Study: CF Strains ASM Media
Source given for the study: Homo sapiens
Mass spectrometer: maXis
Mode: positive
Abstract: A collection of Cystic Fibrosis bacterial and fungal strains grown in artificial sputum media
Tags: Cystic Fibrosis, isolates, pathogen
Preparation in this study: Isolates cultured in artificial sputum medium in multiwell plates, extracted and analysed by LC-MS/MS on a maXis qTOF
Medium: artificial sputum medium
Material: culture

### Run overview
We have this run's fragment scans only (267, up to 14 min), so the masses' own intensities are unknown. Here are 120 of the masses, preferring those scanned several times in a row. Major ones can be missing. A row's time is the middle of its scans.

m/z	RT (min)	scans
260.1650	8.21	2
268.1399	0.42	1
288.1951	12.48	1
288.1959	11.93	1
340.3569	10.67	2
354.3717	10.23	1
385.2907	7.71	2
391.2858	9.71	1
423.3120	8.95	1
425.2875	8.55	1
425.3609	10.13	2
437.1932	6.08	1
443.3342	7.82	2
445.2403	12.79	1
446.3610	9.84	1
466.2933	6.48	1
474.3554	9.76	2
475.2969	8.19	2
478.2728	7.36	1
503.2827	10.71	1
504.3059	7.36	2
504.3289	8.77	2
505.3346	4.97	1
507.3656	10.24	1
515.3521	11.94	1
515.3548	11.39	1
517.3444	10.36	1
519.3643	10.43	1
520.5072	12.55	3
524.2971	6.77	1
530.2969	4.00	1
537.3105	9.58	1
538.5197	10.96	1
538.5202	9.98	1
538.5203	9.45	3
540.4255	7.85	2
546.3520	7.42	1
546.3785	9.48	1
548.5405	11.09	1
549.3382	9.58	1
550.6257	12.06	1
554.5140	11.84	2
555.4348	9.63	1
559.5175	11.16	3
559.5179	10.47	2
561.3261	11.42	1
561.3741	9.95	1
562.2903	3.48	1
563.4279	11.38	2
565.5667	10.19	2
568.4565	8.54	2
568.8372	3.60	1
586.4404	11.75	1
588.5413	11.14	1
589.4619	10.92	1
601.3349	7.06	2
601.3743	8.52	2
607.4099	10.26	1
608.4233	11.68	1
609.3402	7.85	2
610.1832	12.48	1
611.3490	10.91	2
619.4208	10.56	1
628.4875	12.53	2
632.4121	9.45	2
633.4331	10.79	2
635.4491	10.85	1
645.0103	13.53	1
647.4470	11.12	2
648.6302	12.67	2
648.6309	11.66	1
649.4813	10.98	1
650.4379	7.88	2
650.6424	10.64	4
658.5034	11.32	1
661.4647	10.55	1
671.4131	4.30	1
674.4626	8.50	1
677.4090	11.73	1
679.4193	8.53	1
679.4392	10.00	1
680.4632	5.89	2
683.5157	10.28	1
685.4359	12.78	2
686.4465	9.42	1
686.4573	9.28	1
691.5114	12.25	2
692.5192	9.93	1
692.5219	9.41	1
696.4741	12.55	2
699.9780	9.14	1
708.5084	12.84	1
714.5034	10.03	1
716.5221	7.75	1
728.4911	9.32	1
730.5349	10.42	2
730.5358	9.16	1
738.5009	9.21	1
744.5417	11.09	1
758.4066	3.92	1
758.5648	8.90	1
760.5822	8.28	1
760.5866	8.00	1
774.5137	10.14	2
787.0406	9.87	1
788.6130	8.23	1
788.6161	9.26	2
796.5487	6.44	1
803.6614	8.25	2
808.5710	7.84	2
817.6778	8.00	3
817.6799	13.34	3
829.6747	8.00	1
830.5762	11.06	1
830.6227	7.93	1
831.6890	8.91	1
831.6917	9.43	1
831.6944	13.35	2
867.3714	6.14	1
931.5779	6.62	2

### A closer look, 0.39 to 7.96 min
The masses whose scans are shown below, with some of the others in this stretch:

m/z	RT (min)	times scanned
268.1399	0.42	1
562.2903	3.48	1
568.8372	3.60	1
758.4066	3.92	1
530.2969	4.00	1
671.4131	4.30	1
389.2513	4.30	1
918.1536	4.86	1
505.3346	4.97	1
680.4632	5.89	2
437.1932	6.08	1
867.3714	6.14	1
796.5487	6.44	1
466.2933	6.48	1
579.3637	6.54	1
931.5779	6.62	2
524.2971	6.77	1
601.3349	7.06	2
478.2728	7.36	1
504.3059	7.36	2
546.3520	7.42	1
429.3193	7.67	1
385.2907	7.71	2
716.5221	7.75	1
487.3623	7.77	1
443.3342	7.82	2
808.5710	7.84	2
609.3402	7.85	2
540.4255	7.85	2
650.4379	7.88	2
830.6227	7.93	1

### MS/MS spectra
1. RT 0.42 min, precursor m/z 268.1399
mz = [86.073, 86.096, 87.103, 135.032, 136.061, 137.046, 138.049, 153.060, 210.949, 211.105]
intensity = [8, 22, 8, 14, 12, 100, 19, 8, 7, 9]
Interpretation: Ion C11H18N5O3+, likely [M+H]+ of C11H17N5O3; structure open. A better scan would help confirm this.
Fragment ions:
  m/z 137.046 C5H5N4O+
  m/z 136.061 C5H6N5+
  m/z 86.096 C5H12N+

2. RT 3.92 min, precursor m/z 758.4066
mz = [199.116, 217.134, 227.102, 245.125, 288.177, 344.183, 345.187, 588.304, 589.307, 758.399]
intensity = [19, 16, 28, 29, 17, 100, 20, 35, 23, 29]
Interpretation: Ion C37H56N7O10+, likely [M+H]+ of C37H55N7O10; structure open. A better scan would help confirm this.
Fragment ions:
  m/z 245.125 C9H17N4O4+
  m/z 227.102 C10H15N2O4+
  m/z 217.134 C13H17N2O+
Structure candidates for C37H55N7O10 [M+H]+, most likely first:
  CC(NC(=O)C(N)C(C)C)C(=O)N1CCCC1C(=O)NC(Cc1ccccc1)C(=O)N1CCCC1C(=O)NC(CCC(=O)O)C(=O)NC(C(=O)O)C(C)C (in silico): 16%
  not listed: 84%

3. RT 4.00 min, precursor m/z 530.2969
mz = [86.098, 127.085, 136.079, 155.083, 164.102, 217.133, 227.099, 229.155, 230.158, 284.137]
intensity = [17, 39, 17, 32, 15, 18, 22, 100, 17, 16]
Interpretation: Ion formula probably C27H40N5O6+. A better scan would help confirm this.
Fragment ions:
  m/z 284.137 C11H18N5O4+
  m/z 229.155 C11H21N2O3+
  m/z 227.099 C5H15N4O6+
  m/z 217.133 C13H17N2O+
  m/z 164.102 C5H14N3O3+
  m/z 155.083 C7H11N2O2+
Structure candidates for C27H39N5O6 [M+H]+, most likely first:
  CCC(C)C(NC(=O)C1CCCN1C(=O)C(Cc1ccccc1)NC(=O)C1CCCN1C(=O)CN)C(=O)O: 13%
  CC(C)CC(NC(=O)C1CCCN1C(=O)C(Cc1ccccc1)NC(=O)C1CCCN1C(=O)CN)C(=O)O: 8%
  CC=C(NC(=O)C(C)N)C(=O)NC(Cc1ccccc1)C(=O)N1CCCC1C(=O)NC(CC(C)C)C(=O)O (in silico): 3%
  not listed: 76%

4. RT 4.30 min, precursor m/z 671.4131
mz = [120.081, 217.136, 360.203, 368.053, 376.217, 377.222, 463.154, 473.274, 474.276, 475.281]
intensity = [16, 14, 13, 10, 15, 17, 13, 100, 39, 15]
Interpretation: Ion formula probably C35H55N6O7+.
Fragment ions:
  m/z 377.222 C24H29N2O2+
  m/z 376.217 C15H30N5O6+
  m/z 120.081 C8H10N+
Structure candidates for C35H54N6O7 [M+H]+, most likely first:
  CC(C)CC(NC(=O)C(Cc1ccccc1)NC(=O)C1CCCN1C(=O)C1CCCN1C(=O)C(NC(=O)C(N)C(C)C)C(C)C)C(=O)O: 14%
  CC(C)CC(NC(=O)C(N)Cc1ccccc1)C(=O)NC(C(=O)N1CCCC1C(=O)N1CCCC1C(=O)NC(C(=O)O)C(C)C)C(C)C: 3%
  not listed: 83%

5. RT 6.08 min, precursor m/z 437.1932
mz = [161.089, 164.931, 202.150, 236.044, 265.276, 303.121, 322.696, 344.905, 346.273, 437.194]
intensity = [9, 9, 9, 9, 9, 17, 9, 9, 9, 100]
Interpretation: Ion formula probably C24H30NaO6+.

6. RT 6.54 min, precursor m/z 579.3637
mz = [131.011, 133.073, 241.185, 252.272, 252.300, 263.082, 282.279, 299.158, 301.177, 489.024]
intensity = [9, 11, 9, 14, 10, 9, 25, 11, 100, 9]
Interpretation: Ion formula C34H52NaO6+; adduct and structure open. A better scan would help confirm this.
Fragment ions:
  m/z 301.177 C17H26NaO3+
  m/z 131.011 C6H4NaO2+

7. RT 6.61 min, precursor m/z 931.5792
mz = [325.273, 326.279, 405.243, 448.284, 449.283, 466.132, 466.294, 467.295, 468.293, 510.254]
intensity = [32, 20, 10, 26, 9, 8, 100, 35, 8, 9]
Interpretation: Ion formula probably C44H89N2O14P2+. A better scan would help confirm this.
Fragment ions:
  m/z 325.273 C20H37O3+

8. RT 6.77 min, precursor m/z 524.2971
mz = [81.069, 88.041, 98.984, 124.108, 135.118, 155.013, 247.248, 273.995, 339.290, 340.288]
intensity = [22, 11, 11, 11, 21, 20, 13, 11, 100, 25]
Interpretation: A weak lead: LPS 18:1, C24H46NO9P, [M+H]+.
Fragment ions:
  m/z 339.290 C21H39O3+
  m/z 135.118 C10H15+
  m/z 98.984 H4O4P+
  m/z 88.041 C3H6NO2+
  m/z 81.069 C6H9+

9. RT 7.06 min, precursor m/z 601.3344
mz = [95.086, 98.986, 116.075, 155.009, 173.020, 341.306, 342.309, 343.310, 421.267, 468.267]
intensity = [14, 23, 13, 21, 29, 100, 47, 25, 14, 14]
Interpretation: A weak lead: LPI 18:0, C27H53O12P, [M+H]+.
Fragment ions:
  m/z 341.306 C21H41O3+
  m/z 173.020 C3H10O6P+
  m/z 95.086 C7H11+

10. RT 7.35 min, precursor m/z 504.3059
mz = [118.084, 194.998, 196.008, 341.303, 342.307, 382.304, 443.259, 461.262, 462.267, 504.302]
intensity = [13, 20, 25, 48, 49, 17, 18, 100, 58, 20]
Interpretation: Likely the lipid LPE 18:0 (C23H48NO7P, [M+Na]+).
Fragment ions:
  m/z 504.302 precursor
  m/z 461.262 C21H43NaO7P+ (C2H5N lost)
  m/z 341.303 C21H41O3+

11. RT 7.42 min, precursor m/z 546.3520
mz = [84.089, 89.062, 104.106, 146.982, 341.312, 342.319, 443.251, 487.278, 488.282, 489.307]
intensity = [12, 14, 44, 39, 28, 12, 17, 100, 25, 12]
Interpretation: Likely the lipid LPC 18:0 (C26H54NO7P, [M+Na]+).
Fragment ions:
  m/z 487.278 C23H45NaO7P+ (C3H9N lost)
  m/z 443.251 C21H41NaO6P+
  m/z 146.982 C2H5NaO4P+
  m/z 104.106 C5H14NO+

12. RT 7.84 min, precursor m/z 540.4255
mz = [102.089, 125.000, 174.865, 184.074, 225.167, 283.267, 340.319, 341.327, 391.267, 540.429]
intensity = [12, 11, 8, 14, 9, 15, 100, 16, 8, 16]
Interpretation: Ion formula probably C31H58NO6+. A better scan would help confirm this.
Fragment ions:
  m/z 540.429 precursor
  m/z 340.319 C21H42NO2+

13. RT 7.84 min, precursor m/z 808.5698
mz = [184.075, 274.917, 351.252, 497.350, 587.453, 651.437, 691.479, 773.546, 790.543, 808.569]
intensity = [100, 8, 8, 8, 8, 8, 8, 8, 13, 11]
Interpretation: Ion formula probably C42H83NO11P+.
Fragment ions:
  m/z 808.569 precursor
  m/z 587.453 C33H63O8+
  m/z 497.350 C28H49O7+
  m/z 351.252 C21H35O4+
Structure candidates, most likely first:
  CCCCCCCCCCCCCCCC(=O)OCC(COP(=O)([O-])OCC[N+](C)(C)C)OC(=O)CCCCCCCC1OOC(CCCCCCCC)O1 as [M+H]+: 38%
  CCCCCCCCCCCCCCCC(=O)OCC(COP(=O)(O)OCC[N+](C)(C)C)OC(=O)CCCCCCCC1OOOC1CCCCCCCC as [M]+: 6%
  not listed: 56%

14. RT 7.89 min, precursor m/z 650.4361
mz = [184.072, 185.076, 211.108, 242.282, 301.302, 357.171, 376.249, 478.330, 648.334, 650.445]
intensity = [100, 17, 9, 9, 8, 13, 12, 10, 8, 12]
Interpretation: A weak lead: PC 25:1;O, C33H64NO9P, [M+H]+. A better scan would help confirm this.
Fragment ions:
  m/z 650.445 precursor
  m/z 478.330 C24H49NO6P+
  m/z 357.171 C21H25O5+
  m/z 211.108 C8H20O4P+
  m/z 184.072 C5H15NO4P+

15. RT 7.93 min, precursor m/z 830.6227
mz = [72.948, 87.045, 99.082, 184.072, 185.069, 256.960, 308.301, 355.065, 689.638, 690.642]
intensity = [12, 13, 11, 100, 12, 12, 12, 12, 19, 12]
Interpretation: Low-mass fragments fit 87.045 C4H7O2+.

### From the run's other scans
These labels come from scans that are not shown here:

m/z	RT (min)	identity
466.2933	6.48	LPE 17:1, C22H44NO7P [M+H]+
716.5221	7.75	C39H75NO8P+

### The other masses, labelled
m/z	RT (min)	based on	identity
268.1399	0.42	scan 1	probably C11H17N5O3 [M+H]+
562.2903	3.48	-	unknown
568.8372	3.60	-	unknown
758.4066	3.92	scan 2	probably C37H55N7O10 [M+H]+
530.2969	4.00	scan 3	tentatively C27H40N5O6+
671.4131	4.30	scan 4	tentatively C35H55N6O7+
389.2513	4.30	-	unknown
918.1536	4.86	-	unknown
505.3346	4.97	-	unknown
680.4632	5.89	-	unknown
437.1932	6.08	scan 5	tentatively C24H30NaO6+
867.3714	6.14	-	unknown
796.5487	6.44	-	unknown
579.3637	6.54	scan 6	probably C34H52NaO6+
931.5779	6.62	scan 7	tentatively C44H89N2O14P2+
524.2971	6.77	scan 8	tentatively LPS 18:1, C24H46NO9P [M+H]+
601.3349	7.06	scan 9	tentatively LPI 18:0, C27H53O12P [M+H]+
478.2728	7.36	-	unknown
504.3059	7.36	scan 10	likely LPE 18:0, C23H48NO7P [M+Na]+
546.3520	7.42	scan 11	likely LPC 18:0, C26H54NO7P [M+Na]+
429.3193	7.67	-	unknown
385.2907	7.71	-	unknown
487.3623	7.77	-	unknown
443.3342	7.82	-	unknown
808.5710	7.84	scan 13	tentatively C42H83NO11P+
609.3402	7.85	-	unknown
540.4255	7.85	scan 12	tentatively C31H58NO6+
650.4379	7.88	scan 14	tentatively PC 25:1;O, C33H64NO9P [M+H]+
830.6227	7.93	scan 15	unknown